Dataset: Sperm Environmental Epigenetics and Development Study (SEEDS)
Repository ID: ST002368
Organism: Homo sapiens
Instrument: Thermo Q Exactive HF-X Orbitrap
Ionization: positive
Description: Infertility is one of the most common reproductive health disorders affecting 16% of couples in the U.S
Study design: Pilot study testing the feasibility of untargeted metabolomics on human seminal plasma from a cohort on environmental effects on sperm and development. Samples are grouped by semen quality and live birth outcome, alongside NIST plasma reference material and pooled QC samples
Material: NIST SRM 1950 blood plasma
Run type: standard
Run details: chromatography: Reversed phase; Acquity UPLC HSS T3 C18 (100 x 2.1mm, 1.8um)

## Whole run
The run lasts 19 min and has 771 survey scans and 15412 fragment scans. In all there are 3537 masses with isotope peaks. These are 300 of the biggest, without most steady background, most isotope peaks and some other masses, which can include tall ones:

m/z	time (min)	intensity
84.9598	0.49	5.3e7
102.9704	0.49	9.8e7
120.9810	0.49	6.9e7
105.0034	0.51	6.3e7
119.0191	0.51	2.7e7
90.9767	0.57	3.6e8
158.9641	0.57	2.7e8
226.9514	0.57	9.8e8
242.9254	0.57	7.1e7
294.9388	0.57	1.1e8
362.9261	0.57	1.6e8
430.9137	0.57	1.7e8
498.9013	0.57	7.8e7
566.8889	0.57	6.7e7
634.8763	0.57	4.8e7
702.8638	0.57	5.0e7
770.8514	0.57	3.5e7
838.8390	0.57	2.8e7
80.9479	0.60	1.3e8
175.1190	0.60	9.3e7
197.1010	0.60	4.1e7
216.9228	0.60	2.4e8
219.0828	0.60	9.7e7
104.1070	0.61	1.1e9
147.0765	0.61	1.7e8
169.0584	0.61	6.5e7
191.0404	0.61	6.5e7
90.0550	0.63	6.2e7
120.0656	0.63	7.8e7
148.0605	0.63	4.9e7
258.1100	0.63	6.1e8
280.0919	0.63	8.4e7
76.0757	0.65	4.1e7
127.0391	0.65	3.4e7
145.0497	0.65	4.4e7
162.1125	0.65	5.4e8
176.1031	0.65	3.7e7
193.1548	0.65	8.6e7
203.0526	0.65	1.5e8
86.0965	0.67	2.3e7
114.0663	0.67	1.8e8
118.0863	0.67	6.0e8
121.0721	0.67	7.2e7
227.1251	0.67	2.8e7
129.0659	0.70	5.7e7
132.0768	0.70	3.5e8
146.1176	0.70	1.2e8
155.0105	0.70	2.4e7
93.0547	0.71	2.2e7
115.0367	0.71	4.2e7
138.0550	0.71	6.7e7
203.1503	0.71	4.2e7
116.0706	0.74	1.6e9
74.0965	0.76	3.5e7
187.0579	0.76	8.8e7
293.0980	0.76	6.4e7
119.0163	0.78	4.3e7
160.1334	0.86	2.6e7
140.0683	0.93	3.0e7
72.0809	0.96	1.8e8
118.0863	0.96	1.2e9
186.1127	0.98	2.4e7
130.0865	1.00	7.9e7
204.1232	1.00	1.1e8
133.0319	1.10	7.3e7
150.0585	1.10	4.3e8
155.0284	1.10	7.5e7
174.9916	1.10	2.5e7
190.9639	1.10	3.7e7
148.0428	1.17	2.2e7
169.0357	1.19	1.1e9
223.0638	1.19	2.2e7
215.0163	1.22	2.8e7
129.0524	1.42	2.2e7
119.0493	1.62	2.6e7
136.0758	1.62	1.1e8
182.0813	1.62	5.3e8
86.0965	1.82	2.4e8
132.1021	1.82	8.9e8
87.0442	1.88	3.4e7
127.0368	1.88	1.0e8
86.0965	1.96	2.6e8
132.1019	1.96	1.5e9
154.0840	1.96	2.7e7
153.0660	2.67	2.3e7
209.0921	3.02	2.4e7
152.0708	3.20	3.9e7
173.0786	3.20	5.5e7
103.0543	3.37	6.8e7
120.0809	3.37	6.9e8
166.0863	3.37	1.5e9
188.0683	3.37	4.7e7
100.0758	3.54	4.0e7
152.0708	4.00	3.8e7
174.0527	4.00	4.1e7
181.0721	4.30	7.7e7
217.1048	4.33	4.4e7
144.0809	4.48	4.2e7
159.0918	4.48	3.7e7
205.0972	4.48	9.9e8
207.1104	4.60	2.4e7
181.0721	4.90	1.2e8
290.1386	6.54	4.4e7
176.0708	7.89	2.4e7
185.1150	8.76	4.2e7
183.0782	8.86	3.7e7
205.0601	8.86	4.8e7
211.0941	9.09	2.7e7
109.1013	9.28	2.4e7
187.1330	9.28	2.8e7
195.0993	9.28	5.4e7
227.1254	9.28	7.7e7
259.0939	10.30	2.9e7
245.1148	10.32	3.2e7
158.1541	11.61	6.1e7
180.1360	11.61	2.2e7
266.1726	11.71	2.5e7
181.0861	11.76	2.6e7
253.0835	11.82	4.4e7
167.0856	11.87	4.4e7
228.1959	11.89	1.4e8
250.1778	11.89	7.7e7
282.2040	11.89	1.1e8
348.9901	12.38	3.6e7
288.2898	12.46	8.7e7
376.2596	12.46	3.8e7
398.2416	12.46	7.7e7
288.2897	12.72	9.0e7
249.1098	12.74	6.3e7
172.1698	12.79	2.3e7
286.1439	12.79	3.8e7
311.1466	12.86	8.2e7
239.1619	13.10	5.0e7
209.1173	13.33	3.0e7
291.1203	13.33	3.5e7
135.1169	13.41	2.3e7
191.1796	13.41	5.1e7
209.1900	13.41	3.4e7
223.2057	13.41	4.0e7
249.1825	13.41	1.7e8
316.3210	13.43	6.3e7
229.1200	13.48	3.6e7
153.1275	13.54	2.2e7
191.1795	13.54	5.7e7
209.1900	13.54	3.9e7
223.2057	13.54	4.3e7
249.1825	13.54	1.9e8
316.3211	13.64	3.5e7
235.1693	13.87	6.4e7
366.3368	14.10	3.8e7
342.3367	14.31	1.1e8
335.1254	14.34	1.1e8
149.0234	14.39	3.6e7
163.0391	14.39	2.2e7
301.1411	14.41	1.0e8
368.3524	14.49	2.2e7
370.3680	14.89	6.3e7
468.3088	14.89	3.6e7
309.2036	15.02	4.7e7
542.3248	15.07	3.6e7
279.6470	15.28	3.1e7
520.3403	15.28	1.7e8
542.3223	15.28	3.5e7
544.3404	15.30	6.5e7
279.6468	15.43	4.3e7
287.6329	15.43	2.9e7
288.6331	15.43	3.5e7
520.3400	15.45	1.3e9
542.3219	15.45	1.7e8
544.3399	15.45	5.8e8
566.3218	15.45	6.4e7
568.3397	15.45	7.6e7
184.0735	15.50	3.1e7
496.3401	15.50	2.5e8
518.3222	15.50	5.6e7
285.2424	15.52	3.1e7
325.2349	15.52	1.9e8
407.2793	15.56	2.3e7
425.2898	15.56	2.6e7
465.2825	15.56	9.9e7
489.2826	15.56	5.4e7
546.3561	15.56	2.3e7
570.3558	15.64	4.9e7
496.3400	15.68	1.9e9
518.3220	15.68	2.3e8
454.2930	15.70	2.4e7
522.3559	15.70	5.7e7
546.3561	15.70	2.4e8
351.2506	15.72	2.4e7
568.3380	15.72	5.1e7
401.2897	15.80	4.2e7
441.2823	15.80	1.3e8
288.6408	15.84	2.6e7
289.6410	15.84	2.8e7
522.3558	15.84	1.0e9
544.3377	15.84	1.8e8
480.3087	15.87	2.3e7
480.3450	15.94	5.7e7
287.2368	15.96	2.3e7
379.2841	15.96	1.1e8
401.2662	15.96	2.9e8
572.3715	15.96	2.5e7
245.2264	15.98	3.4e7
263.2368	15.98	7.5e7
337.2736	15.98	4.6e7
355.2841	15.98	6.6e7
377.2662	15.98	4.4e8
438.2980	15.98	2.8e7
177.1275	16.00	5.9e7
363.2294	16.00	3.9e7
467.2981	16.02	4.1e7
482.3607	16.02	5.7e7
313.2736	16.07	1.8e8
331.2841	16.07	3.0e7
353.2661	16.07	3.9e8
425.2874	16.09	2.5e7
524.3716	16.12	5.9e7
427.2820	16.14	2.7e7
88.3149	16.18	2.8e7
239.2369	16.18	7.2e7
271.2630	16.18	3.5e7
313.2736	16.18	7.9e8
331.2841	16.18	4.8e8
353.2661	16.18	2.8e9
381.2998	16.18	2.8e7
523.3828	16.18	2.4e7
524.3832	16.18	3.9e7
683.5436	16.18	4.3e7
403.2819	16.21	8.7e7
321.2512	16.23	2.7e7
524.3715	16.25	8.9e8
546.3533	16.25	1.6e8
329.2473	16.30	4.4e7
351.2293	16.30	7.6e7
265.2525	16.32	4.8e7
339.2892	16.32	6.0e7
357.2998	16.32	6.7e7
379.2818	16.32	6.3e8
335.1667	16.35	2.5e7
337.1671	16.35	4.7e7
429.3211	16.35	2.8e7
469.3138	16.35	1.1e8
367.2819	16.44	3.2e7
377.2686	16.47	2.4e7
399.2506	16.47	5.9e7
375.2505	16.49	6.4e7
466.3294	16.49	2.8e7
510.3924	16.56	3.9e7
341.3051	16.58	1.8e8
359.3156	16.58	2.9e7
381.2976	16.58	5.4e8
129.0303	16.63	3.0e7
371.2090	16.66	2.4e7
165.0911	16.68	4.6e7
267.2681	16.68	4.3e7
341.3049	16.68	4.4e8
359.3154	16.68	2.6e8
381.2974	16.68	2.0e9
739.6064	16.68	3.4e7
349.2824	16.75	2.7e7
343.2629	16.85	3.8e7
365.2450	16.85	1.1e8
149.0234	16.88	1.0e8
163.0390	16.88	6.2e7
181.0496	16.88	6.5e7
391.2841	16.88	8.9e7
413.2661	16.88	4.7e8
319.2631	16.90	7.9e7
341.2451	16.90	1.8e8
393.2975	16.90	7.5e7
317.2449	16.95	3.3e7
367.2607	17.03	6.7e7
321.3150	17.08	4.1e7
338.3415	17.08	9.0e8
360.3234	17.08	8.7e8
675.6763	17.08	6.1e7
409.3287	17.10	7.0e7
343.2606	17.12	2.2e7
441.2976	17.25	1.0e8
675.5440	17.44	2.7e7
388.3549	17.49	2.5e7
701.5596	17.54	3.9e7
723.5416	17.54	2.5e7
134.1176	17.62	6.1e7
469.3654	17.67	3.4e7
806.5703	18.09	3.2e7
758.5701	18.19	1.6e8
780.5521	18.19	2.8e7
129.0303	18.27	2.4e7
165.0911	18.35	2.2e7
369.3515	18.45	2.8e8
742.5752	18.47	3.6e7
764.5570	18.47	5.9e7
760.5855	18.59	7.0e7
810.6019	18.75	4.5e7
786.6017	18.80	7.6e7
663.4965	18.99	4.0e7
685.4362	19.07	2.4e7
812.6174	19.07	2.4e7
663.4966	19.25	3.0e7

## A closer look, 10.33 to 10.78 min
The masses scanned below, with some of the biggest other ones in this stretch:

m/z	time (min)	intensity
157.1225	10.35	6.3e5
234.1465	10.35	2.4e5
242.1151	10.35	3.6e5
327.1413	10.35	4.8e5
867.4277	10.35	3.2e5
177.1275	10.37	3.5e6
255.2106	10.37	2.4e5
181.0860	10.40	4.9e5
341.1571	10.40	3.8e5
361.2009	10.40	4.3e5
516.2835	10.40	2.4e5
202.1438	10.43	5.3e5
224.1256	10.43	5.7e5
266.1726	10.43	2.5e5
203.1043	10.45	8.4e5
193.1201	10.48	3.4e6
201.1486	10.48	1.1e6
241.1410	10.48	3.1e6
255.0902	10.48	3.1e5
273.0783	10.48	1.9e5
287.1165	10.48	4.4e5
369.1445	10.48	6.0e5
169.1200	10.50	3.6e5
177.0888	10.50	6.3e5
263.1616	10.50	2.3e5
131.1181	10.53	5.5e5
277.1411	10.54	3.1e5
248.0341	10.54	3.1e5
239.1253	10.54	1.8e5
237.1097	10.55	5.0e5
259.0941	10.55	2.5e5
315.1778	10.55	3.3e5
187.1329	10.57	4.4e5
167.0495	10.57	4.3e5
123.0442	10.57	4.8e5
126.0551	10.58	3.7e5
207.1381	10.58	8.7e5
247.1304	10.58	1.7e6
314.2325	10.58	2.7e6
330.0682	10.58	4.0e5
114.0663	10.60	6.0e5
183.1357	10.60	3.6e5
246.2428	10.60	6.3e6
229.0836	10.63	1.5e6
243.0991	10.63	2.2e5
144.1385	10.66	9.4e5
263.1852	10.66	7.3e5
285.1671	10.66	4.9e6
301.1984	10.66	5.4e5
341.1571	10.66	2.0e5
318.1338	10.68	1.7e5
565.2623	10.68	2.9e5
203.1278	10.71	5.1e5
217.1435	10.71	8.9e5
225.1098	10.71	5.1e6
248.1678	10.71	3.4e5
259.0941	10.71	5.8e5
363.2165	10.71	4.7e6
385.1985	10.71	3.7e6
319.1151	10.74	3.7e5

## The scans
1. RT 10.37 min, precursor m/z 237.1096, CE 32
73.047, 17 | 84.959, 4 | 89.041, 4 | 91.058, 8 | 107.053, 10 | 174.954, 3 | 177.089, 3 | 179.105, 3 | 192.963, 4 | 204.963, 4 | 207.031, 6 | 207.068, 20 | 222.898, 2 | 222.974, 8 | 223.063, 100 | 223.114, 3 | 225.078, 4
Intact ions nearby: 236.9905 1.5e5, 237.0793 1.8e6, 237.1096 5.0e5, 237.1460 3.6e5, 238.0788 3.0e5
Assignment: Reads as siloxane background ion. The spectrum may be mixed.

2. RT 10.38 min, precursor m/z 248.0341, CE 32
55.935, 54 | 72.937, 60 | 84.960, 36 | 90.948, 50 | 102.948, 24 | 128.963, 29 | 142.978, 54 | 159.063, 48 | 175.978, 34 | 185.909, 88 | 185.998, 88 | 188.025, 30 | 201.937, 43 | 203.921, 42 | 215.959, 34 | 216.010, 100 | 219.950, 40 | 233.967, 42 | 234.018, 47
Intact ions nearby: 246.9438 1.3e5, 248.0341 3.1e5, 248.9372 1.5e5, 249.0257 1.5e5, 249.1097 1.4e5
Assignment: Reads as inorganic or metal-containing ion.

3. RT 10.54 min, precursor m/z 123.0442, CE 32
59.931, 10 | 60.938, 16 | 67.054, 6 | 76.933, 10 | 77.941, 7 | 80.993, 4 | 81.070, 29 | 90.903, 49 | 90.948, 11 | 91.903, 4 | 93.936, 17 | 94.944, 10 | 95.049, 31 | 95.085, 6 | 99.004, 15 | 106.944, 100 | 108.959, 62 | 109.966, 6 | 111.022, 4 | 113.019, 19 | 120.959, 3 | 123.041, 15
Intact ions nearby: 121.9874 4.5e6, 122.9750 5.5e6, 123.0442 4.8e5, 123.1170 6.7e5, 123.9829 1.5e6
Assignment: Tentative composition C7H7O2+. This spectrum alone may not be enough to confirm it. Much of the strong signal is not assigned to this ion. The spectrum may be mixed.

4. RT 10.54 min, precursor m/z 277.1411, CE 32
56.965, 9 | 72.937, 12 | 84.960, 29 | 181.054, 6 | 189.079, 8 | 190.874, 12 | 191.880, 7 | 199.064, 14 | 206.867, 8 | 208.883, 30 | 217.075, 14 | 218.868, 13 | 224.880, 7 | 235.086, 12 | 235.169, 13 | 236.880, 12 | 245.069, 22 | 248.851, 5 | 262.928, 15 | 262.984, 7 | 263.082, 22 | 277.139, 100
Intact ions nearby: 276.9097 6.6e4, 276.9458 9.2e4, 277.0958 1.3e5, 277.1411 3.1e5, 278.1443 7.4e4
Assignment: Reads as inorganic or metal-containing ion. The spectrum may be mixed.

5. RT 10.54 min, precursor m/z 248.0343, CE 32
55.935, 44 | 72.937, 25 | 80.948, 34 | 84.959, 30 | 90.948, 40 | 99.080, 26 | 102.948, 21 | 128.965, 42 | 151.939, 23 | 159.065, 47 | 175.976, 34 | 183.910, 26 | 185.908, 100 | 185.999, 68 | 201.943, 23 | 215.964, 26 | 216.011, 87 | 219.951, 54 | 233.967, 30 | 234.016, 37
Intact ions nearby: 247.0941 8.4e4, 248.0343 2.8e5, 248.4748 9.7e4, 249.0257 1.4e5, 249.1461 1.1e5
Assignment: Reads as inorganic or metal-containing ion.

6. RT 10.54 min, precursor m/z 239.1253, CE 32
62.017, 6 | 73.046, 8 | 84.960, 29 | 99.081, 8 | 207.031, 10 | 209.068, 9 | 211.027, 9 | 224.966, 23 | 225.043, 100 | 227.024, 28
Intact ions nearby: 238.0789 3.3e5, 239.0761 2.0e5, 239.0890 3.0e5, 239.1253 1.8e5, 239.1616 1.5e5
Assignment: Reads as siloxane background ion. The spectrum may be mixed.

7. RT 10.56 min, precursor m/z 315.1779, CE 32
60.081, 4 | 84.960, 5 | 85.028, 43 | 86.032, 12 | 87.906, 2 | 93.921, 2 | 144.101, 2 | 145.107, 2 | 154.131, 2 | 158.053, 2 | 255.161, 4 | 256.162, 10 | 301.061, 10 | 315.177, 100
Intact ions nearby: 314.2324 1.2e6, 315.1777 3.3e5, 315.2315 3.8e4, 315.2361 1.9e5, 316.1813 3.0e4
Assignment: Tentative composition C20H25O3+. The selected precursor is its M+2 isotope peak.

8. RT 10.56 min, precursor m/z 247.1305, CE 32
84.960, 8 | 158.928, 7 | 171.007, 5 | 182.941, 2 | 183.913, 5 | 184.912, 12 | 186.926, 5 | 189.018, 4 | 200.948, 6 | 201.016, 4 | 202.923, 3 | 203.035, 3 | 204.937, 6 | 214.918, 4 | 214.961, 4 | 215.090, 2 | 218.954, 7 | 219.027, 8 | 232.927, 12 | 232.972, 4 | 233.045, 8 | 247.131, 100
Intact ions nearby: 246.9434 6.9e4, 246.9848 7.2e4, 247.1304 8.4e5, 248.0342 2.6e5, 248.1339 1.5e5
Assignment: Tentative composition C13H20NaO3+. This scan alone may not settle the call.

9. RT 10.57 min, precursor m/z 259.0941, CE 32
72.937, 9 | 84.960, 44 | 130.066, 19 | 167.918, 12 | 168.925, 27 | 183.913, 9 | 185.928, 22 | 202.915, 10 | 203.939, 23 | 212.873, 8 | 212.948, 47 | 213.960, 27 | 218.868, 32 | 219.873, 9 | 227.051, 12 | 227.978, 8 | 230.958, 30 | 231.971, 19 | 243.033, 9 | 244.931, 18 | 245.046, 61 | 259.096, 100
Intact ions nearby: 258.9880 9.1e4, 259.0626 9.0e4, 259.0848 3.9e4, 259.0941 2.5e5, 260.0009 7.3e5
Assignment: Reads as inorganic or metal-containing ion. The spectrum may be mixed.

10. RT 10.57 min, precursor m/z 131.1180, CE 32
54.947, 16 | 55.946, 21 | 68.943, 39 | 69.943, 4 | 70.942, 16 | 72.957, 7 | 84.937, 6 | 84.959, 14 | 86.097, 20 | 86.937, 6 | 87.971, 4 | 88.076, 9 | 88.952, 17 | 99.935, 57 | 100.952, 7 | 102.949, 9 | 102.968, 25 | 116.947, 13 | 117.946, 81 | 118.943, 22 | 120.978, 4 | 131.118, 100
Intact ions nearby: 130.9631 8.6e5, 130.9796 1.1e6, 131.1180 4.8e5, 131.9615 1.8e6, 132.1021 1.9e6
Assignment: Reads as inorganic or metal-containing ion. The spectrum may be mixed.

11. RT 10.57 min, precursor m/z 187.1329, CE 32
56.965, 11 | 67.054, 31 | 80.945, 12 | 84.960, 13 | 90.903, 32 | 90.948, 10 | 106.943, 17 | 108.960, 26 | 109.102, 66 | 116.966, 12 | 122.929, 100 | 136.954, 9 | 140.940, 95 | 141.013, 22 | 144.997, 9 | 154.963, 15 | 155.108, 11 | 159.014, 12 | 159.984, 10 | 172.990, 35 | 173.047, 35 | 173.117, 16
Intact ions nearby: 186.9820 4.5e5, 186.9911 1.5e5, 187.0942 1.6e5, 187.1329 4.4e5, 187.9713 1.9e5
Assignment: Tentative composition C10H19O3+. Much of the strong signal is not assigned to this ion. The spectrum may be mixed.

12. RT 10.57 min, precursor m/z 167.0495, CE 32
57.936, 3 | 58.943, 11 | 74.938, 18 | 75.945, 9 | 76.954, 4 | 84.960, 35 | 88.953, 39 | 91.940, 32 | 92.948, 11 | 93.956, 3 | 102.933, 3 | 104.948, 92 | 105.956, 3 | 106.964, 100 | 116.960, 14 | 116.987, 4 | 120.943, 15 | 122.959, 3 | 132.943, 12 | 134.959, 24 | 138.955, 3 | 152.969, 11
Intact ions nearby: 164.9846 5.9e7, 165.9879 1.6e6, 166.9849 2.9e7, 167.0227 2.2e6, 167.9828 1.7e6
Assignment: Reads as inorganic or metal-containing ion. The spectrum may be mixed.

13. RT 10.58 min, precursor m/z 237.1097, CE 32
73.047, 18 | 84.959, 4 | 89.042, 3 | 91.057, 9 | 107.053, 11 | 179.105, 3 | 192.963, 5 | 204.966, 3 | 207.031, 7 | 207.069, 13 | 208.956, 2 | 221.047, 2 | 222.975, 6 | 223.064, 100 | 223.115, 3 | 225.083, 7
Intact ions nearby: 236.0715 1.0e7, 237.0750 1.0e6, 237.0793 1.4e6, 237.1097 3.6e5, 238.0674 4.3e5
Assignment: Reads as siloxane background ion. The spectrum may be mixed.

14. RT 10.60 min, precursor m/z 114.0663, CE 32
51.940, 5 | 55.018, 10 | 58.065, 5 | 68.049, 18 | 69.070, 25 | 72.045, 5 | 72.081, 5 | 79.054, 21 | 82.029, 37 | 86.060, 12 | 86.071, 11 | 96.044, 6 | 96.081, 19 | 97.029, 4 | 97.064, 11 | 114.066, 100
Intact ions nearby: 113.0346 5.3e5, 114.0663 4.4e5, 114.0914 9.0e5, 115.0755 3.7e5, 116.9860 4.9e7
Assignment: The ion is C4H8N3O+. The spectrum may be mixed.

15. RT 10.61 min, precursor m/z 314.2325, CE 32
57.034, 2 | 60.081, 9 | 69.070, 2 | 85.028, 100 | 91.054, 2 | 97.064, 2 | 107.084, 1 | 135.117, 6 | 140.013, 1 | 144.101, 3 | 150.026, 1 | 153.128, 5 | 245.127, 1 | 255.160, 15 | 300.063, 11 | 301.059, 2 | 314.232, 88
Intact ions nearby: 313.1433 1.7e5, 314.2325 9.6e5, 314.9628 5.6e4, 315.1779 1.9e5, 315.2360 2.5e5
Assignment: Lipid CAR 10:1 (C17H32NO4, [M]+), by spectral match. Belongs to acylcarnitine.
Peak assignments:
- 60.081 C3H10N+
- 85.028 C4H5O2+
- 135.117 C10H15+
- 153.128 C10H17O+
- 255.160 C14H23O4+
- 314.232 precursor

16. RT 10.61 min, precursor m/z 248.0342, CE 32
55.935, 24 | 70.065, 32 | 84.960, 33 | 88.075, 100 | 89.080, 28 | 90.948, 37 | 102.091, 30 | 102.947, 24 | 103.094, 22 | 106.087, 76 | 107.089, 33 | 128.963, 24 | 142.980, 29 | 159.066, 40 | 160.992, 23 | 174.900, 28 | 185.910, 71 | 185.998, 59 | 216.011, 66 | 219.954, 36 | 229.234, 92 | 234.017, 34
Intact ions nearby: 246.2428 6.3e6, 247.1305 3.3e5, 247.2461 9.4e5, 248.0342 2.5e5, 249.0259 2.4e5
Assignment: Reads as inorganic or metal-containing ion. This scan alone may not settle the call.

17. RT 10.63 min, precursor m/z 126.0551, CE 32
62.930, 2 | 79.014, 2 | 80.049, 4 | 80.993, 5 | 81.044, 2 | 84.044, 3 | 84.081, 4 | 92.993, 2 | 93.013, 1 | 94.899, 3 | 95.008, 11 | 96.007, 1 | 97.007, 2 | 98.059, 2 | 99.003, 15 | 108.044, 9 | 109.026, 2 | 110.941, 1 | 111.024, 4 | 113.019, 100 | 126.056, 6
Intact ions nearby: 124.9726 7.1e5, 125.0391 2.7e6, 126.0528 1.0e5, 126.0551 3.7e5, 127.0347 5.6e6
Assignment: Tentative composition C6H8NO2+. Much of the strong signal is not assigned to this ion. The spectrum may be mixed.

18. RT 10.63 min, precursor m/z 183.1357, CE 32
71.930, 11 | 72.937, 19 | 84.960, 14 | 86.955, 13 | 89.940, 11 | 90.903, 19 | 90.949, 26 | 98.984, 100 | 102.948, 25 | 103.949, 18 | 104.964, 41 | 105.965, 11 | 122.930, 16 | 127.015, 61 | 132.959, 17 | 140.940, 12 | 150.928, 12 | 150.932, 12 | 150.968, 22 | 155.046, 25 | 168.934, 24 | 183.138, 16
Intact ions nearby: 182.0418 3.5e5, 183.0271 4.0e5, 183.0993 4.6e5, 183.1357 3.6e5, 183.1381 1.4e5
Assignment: No annotation. The spectrum may be mixed.

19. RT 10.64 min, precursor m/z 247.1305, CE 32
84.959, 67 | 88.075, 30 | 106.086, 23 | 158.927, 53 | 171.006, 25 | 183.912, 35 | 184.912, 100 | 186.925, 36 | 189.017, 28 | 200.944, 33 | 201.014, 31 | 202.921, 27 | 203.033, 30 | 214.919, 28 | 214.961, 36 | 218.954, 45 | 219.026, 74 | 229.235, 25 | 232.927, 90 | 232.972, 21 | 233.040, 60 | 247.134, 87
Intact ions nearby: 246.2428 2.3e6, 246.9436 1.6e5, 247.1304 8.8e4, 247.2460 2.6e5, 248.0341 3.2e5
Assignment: Tentative composition C13H20NaO3+. This scan alone may not settle the call. The spectrum may be mixed.

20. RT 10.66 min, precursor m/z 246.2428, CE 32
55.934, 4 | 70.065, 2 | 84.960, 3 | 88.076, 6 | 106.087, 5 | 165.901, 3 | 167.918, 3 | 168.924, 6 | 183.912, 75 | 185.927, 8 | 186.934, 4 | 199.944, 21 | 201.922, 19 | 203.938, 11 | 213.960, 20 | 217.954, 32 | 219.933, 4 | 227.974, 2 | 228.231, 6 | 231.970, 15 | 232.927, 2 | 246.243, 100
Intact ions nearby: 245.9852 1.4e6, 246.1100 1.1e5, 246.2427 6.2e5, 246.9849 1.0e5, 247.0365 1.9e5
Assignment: Tentative composition C14H32NO2+. Much of the strong signal is not assigned to this ion. The spectrum may be mixed.

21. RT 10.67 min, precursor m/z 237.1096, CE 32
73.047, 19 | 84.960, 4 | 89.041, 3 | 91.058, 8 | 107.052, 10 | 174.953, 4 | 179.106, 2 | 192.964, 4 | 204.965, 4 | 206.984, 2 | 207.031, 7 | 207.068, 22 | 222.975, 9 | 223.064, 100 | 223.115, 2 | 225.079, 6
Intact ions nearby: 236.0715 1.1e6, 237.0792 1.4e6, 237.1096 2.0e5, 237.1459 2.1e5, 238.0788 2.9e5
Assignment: Reads as siloxane background ion. The spectrum may be mixed.

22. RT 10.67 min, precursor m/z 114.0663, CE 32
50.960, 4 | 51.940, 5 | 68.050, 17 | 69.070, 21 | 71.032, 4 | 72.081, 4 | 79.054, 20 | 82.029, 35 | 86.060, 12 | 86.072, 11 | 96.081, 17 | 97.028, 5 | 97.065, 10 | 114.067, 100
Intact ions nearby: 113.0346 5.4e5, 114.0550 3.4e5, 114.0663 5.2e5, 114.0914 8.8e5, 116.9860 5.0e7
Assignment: The ion is C4H8N3O+. The spectrum may be mixed.

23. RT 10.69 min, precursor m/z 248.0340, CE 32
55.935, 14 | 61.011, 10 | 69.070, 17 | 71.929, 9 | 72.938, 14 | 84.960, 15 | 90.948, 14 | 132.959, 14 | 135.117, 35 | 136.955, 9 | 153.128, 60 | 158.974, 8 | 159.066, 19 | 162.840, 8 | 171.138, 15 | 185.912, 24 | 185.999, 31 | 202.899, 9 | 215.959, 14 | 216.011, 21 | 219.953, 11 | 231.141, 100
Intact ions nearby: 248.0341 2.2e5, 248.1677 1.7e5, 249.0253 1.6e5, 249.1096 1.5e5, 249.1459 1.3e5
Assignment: Reads as inorganic or metal-containing ion. This scan alone may not settle the call. The spectrum may be mixed.

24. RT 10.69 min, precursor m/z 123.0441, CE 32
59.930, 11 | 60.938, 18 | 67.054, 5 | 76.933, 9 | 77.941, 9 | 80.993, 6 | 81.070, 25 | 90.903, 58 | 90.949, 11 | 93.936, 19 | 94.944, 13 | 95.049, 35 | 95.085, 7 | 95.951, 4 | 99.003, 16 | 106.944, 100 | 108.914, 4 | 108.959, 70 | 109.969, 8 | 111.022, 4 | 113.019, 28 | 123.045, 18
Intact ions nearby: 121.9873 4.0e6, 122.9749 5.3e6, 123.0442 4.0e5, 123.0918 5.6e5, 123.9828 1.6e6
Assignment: The ion is C7H7O2+. May be an in-source fragment. Much of the strong signal is not assigned to this ion. The spectrum may be mixed.

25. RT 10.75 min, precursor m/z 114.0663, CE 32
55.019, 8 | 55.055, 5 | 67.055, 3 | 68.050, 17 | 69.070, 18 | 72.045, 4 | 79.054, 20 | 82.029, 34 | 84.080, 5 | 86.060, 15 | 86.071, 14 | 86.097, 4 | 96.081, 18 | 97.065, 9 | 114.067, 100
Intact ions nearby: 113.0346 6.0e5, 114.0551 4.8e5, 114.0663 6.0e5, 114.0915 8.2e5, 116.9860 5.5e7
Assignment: Tentative composition C4H8N3O+. The spectrum may be mixed.

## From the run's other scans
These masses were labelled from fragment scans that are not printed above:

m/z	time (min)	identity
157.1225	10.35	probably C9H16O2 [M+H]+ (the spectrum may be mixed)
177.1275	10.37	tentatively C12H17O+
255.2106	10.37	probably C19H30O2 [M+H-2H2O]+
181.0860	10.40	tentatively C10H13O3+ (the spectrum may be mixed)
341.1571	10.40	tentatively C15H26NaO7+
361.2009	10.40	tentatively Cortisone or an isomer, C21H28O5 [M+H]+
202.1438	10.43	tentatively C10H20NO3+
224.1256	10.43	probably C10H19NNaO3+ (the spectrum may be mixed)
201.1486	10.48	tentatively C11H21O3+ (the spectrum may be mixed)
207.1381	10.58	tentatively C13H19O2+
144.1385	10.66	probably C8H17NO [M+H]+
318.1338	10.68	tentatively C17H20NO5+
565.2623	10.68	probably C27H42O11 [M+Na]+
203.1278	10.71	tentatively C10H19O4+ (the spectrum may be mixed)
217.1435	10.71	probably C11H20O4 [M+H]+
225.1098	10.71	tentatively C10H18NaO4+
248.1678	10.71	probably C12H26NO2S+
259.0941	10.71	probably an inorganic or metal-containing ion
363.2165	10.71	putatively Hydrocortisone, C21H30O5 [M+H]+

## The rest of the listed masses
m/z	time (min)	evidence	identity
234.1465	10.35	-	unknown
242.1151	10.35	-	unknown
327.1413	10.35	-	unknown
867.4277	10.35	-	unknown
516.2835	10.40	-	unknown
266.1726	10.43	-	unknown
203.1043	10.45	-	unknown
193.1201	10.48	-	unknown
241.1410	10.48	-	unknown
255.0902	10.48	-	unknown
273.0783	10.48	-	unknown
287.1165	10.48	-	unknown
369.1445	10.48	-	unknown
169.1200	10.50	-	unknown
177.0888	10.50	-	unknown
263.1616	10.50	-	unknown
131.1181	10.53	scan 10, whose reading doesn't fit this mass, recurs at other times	unknown (perhaps background, or a peak's tail)
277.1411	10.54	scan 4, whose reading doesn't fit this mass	unknown
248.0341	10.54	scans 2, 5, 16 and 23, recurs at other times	probably an inorganic or metal-containing ion (perhaps background, or a peak's tail)
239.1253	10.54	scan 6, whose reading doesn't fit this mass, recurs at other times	unknown (perhaps background, or a peak's tail)
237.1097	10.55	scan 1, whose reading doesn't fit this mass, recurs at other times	unknown (perhaps background, or a peak's tail)
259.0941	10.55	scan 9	probably an inorganic or metal-containing ion
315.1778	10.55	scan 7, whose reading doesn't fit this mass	unknown
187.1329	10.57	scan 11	tentatively C10H19O3+ (the spectrum may be mixed)
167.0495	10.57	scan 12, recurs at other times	probably an inorganic or metal-containing ion (perhaps background, or a peak's tail)
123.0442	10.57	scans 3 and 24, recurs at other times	tentatively C7H7O2+ (the spectrum may be mixed) (perhaps background, or a peak's tail)
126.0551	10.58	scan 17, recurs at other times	tentatively C6H8NO2+ (the spectrum may be mixed) (perhaps background, or a peak's tail)
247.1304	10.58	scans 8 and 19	tentatively C13H20NaO3+
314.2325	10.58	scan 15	putatively CAR 10:1, C17H32NO4 [M]+
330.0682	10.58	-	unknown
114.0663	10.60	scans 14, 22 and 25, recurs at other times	probably C4H8N3O+ (the spectrum may be mixed) (perhaps background, or a peak's tail)
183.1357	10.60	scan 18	unknown
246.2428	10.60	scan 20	tentatively C14H32NO2+ (the spectrum may be mixed)
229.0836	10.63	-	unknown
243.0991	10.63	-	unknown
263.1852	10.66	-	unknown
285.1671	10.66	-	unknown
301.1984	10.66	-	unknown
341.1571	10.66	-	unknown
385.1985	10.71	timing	probably [M+Na]+ of the molecule that gives 363.2165 (putatively Hydrocortisone)
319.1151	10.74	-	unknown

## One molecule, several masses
- At 10.71 min, 2 masses probably come from one molecule, putatively Hydrocortisone (C21H30O5): 363.2165 [M+H]+ and 385.1985 [M+Na]+.